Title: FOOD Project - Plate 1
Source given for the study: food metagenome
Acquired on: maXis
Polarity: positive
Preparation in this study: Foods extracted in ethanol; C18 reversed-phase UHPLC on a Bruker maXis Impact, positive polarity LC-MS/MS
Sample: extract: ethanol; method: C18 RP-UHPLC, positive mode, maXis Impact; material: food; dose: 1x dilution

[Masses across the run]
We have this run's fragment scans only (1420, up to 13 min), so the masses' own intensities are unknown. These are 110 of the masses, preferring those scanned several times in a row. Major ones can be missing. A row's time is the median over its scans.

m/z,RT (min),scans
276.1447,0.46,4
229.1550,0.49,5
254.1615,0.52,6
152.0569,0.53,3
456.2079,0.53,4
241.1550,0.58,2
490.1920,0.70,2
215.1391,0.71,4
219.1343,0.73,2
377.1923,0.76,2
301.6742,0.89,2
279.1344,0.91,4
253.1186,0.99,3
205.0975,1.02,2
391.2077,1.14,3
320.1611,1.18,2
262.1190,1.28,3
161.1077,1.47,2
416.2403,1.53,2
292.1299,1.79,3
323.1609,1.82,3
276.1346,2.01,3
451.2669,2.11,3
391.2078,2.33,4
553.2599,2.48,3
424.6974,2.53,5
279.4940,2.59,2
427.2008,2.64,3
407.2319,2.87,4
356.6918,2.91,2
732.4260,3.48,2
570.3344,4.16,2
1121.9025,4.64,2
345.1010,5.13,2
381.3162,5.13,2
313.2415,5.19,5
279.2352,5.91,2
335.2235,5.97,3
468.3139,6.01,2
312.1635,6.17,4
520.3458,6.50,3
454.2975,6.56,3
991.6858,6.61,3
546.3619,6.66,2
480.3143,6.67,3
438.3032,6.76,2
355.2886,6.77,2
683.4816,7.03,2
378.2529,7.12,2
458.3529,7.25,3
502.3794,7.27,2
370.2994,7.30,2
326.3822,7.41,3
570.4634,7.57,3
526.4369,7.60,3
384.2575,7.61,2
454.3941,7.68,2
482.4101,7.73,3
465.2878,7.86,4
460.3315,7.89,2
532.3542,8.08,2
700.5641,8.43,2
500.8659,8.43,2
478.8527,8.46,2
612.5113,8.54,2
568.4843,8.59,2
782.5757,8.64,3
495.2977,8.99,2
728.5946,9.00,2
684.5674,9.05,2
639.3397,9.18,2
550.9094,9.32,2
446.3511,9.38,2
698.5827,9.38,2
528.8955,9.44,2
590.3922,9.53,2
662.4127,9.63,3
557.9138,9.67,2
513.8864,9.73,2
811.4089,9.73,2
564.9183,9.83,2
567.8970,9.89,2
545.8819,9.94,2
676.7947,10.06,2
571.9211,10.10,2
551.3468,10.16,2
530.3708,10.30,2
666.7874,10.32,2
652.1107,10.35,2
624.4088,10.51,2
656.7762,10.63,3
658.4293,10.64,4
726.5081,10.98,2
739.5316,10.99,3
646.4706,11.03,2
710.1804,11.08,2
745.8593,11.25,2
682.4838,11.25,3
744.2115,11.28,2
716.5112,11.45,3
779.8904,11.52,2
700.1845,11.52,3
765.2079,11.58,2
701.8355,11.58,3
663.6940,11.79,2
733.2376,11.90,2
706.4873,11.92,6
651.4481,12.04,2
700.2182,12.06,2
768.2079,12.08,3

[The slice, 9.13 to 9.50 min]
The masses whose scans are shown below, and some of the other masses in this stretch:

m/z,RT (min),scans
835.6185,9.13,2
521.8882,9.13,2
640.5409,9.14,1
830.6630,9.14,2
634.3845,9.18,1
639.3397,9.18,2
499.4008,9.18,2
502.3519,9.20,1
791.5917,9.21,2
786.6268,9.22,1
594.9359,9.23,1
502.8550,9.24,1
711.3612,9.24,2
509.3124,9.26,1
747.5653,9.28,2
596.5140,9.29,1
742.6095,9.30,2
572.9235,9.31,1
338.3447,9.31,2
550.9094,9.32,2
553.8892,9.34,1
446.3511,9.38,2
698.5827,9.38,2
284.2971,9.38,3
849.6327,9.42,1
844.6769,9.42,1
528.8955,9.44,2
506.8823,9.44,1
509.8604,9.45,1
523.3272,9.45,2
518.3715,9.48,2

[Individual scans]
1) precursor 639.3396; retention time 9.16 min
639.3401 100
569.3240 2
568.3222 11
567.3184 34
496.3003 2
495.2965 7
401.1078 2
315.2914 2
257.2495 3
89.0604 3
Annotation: Candidate ion formulas, none certain: C33H51O12+, score 0.18. Fragments with one fitting formula: 89.0604 C4H9O2+.

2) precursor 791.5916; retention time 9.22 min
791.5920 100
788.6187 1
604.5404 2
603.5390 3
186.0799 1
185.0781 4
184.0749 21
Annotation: Best ion formula, uncertain: C42H84N2O9P+. Another ion of the same compound would help confirm this.
Peak assignments: 603.5390 C39H71O4+ | 791.5920 C42H84N2O9P+ (precursor)

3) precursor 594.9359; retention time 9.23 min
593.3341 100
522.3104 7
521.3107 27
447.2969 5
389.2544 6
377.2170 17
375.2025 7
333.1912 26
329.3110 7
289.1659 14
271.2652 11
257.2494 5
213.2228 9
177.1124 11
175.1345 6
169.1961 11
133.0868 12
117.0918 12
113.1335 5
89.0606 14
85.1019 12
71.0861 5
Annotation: Fragments with one fitting formula: 169.1961 C12H25+, 113.1335 C8H17+, 89.0606 C4H9O2+, 85.1019 C6H13+, 71.0861 C5H11+.

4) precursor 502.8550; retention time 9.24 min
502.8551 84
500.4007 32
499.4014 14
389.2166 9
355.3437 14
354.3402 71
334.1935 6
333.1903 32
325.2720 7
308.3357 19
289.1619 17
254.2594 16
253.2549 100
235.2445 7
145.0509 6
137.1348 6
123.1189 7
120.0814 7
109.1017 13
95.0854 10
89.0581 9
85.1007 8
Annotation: Fragments with one fitting formula: 120.0814 C8H10N+, 109.1017 C8H13+, 85.1007 C6H13+.

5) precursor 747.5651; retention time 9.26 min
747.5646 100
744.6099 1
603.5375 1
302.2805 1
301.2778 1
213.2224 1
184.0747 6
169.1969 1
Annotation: Best ion formula, uncertain: C40H80N2O8P+.
Peak assignments: 169.1969 C12H25+ | 213.2224 C14H29O+ | 747.5646 C40H80N2O8P+ (precursor)

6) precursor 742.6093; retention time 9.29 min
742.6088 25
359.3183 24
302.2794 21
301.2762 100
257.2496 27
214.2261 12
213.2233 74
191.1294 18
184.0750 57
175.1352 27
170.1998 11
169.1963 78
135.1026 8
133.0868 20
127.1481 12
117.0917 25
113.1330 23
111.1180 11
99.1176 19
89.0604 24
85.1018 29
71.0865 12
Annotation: Fragments with one fitting formula: 169.1963 C12H25+, 127.1481 C9H19+, 113.1330 C8H17+, 111.1180 C8H15+, 99.1176 C7H15+, 89.0604 C4H9O2+, 85.1018 C6H13+, 71.0865 C5H11+.

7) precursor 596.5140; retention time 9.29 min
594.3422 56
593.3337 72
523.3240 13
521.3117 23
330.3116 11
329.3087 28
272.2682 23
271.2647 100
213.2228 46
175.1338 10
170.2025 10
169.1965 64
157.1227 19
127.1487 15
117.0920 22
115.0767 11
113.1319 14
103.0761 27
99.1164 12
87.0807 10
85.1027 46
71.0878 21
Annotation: Fragments with one fitting formula: 169.1965 C12H25+, 127.1487 C9H19+, 115.0767 C6H11O2+, 113.1319 C8H17+, 99.1164 C7H15+, 85.1027 C6H13+.

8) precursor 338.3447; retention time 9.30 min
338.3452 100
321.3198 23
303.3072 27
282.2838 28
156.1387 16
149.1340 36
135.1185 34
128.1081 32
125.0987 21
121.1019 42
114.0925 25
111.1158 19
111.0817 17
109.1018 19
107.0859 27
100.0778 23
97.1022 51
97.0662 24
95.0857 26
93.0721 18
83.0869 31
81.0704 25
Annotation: Candidate ion formulas, none certain: C22H44NO+, score 0.81. The first would be C22H43NO as [M+H]+. If C22H44NO+: assigned product ions: 303.3072 C22H39+, 156.1387 C9H18NO+, 149.1340 C11H17+, 128.1081 C7H14NO+, 121.1019 C9H13+, 114.0925 C6H12NO+, 111.1158 C8H15+, 111.0817 C7H11O+, 109.1018 C8H13+, 107.0859 C8H11+, 97.1022 C7H13+, 97.0662 C6H9O+, 95.0857 C7H11+, 83.0869 C6H11+, 81.0704 C6H9+. Precursor loses NH3 to 321.3198, H2O + NH3 to 303.3072, C4H8 to 282.2838.

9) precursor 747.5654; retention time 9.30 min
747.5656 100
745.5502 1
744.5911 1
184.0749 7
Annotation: Best ion formula, uncertain: C40H80N2O8P+. Likely class: Glycerophospholipids.

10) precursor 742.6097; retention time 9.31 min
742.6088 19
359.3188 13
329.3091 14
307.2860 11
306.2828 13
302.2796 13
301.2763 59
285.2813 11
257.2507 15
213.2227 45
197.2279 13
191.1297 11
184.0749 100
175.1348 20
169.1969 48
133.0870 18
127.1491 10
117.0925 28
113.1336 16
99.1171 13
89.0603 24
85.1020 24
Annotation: Fragments with one fitting formula: 169.1969 C12H25+, 127.1491 C9H19+, 117.0925 C6H13O2+, 113.1336 C8H17+, 99.1171 C7H15+, 89.0603 C4H9O2+, 85.1020 C6H13+.

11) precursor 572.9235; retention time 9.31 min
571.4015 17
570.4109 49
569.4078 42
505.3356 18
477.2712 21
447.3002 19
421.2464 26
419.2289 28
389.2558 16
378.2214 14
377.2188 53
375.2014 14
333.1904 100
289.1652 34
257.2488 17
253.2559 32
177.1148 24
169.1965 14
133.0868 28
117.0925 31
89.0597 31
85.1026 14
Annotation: Fragments with one fitting formula: 169.1965 C12H25+, 117.0925 C6H13O2+, 89.0597 C4H9O2+, 85.1026 C6H13+.

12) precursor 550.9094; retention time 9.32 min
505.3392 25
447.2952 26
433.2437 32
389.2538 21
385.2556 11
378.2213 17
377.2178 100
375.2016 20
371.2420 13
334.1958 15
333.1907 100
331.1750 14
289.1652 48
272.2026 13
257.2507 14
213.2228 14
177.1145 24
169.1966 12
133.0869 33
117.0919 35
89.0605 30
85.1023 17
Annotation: Fragments with one fitting formula: 169.1966 C12H25+, 89.0605 C4H9O2+, 85.1023 C6H13+.

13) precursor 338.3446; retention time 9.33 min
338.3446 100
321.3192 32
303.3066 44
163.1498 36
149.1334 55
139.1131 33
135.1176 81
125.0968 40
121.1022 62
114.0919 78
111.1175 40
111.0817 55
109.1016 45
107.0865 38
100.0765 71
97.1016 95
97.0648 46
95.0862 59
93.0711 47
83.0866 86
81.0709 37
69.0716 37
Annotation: A weak lead: FA 22:1 amide, C22H43NO, [M+H]+.
Peak assignments: 81.0709 C6H9+ | 83.0866 C6H11+ | 93.0711 C7H9+ | 95.0862 C7H11+ | 97.0648 C6H9O+ | 97.1016 C7H13+ | 100.0765 C5H10NO+ | 107.0865 C8H11+ | 109.1016 C8H13+ | 111.0817 C7H11O+ | 111.1175 C8H15+ | 114.0919 C6H12NO+ | 121.1022 C9H13+ | 125.0968 C8H13O+ | 135.1176 C10H15+ | 139.1131 C9H15O+ | 149.1334 C11H17+ | 163.1498 C12H19+ | 303.3066 C22H39+ | 338.3446 C22H44NO+ (precursor)

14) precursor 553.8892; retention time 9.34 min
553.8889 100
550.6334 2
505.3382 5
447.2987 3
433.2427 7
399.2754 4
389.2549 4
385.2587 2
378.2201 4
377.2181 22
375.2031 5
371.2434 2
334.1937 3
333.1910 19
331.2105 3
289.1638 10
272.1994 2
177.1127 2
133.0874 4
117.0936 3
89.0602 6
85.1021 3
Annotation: Fragments with one fitting formula: 89.0602 C4H9O2+, 85.1021 C6H13+.

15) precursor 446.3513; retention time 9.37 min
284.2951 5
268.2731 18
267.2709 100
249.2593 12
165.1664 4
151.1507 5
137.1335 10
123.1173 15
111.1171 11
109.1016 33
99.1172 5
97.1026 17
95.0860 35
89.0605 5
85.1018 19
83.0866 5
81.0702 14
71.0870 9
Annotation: Ion C24H48NO6+, likely [M+NH4]+ of C24H44O6; structure open. Likely class: Carboxylic acids and derivatives.
Ranked candidates for C24H44O6 [M+NH4]+: 0.48 Stearolac, CCCCCCCCCCCCCCCCCC(=O)OC(C)C(=O)OC(C)C(=O)O | 0.18 2-[2-(16-methylheptadecanoyloxy)propanoyloxy]propanoic acid, CC(C)CCCCCCCCCCCCCCC(=O)OC(C)C(=O)OC(C)C(=O)O | 0.06 2-(2-hydroxypropanoyloxy)propanoyl octadecanoate, CCCCCCCCCCCCCCCCCC(=O)OC(=O)C(C)OC(=O)C(C)O | 0.04 2-(2-hydroxypropanoyloxy)-2-methyl-3-oxoicosanoic acid, CCCCCCCCCCCCCCCCCC(=O)C(C)(OC(=O)C(C)O)C(=O)O | 0.24 not listed
Peak assignments: 71.0870 C5H11+ | 81.0702 C6H9+ | 83.0866 C6H11+ | 85.1018 C6H13+ | 95.0860 C7H11+ | 97.1026 C7H13+ | 99.1172 C7H15+ | 109.1016 C8H13+ | 111.1171 C8H15+ | 123.1173 C9H15+ | 137.1335 C10H17+ | 249.2593 C18H33+ | 267.2709 C18H35O+ | 284.2951 C18H38NO+

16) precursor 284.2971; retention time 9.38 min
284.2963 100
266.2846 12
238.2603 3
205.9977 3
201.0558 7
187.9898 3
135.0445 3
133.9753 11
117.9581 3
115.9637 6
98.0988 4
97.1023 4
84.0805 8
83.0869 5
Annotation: Best ion formula, uncertain: C18H38NO+.

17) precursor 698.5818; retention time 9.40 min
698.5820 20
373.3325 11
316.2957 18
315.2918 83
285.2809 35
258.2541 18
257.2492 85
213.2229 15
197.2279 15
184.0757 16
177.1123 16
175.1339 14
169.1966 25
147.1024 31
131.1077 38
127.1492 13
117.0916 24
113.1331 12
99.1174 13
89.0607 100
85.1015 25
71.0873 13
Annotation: Ion C37H80NO10+, likely [M+NH4]+ of C37H76O10; structure open. Likely class: Organooxygen compounds.
Ranked candidates for C37H76O10 [M+NH4]+: 0.10 CCCCCCCCCCCCCCOCC(C)OCC(C)OCC(C)OCC(C)OCC(C)OCCOCCOCCOCCO | 0.90 not listed
Peak assignments: 85.1015 C6H13+ | 99.1174 C7H15+ | 113.1331 C8H17+ | 117.0916 C6H13O2+ | 127.1492 C9H19+ | 131.1077 C7H15O2+ | 147.1024 C7H15O3+ | 169.1966 C12H25+ | 175.1339 C9H19O3+ | 184.0757 C12H10NO+ | 197.2279 C14H29+ | 213.2229 C14H29O+ | 257.2492 C16H33O2+ | 285.2809 C18H37O2+ | 315.2918 C19H39O3+ | 373.3325 C22H45O4+ | 698.5820 C37H80NO10+ (precursor)

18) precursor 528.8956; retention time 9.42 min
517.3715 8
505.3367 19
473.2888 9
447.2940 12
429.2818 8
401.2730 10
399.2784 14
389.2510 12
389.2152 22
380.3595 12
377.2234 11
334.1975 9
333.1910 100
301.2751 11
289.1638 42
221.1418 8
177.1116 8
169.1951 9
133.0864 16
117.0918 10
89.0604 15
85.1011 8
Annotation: Fragments with one fitting formula: 169.1951 C12H25+, 89.0604 C4H9O2+, 85.1011 C6H13+.

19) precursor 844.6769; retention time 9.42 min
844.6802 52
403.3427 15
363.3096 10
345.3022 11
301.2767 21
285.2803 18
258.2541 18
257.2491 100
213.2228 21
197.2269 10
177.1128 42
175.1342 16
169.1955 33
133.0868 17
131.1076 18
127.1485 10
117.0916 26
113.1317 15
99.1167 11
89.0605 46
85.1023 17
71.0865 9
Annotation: Fragments with one fitting formula: 169.1955 C12H25+, 127.1485 C9H19+, 113.1317 C8H17+, 99.1167 C7H15+, 89.0605 C4H9O2+, 85.1023 C6H13+, 71.0865 C5H11+.

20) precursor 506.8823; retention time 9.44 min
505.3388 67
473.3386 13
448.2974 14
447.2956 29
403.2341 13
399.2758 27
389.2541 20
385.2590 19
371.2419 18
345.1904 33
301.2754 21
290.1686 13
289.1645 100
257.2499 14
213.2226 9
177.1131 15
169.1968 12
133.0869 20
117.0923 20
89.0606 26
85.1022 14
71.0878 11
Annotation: Fragments with one fitting formula: 169.1968 C12H25+, 117.0923 C6H13O2+, 89.0606 C4H9O2+, 85.1022 C6H13+.

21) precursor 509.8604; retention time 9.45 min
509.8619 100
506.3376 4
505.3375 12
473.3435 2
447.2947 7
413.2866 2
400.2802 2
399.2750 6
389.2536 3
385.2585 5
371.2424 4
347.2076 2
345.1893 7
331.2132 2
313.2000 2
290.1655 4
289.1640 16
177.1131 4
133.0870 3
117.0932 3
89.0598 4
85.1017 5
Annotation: Fragments with one fitting formula: 89.0598 C4H9O2+, 85.1017 C6H13+.

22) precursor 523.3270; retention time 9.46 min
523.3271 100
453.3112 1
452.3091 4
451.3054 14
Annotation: Ion C27H48NaO8+, likely [M+Na]+ of C27H48O8; structure open.

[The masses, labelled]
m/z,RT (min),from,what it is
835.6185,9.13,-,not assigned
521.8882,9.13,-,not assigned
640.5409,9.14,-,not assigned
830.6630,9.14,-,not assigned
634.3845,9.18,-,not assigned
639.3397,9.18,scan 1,not assigned
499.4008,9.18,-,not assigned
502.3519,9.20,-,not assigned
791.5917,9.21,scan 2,tentatively C42H84N2O9P+
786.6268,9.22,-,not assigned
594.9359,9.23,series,"probably a PEG-type polymer or detergent, in a series with steps of C2H4O"
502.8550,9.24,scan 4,not assigned
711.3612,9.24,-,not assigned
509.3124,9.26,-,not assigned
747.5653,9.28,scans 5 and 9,tentatively C40H80N2O8P+
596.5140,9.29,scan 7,not assigned
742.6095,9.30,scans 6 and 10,not assigned
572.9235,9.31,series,"probably a PEG-type polymer or detergent, in a series with steps of C2H4O"
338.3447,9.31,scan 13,"tentatively FA 22:1 amide, C22H43NO [M+H]+, usually a lab contaminant"
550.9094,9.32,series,"probably a PEG-type polymer or detergent, in a series with steps of C2H4O"
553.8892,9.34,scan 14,not assigned
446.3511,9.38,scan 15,probably C24H44O6 [M+NH4]+
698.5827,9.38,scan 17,probably C37H76O10 [M+NH4]+
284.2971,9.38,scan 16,tentatively C18H38NO+
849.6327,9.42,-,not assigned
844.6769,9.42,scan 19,not assigned
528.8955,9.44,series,"probably a PEG-type polymer or detergent, in a series with steps of C2H4O"
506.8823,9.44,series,"probably a PEG-type polymer or detergent, in a series with steps of C2H4O"
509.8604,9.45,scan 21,not assigned
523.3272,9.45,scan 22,probably C27H48O8 [M+Na]+
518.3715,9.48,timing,probably [M+NH4]+ of the molecule that gives 523.3272 (C27H48O8)

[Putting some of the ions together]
- At 9.45 min, 2 masses probably come from one molecule, C27H48O8: 523.3272 [M+Na]+ and 518.3715 [M+NH4]+.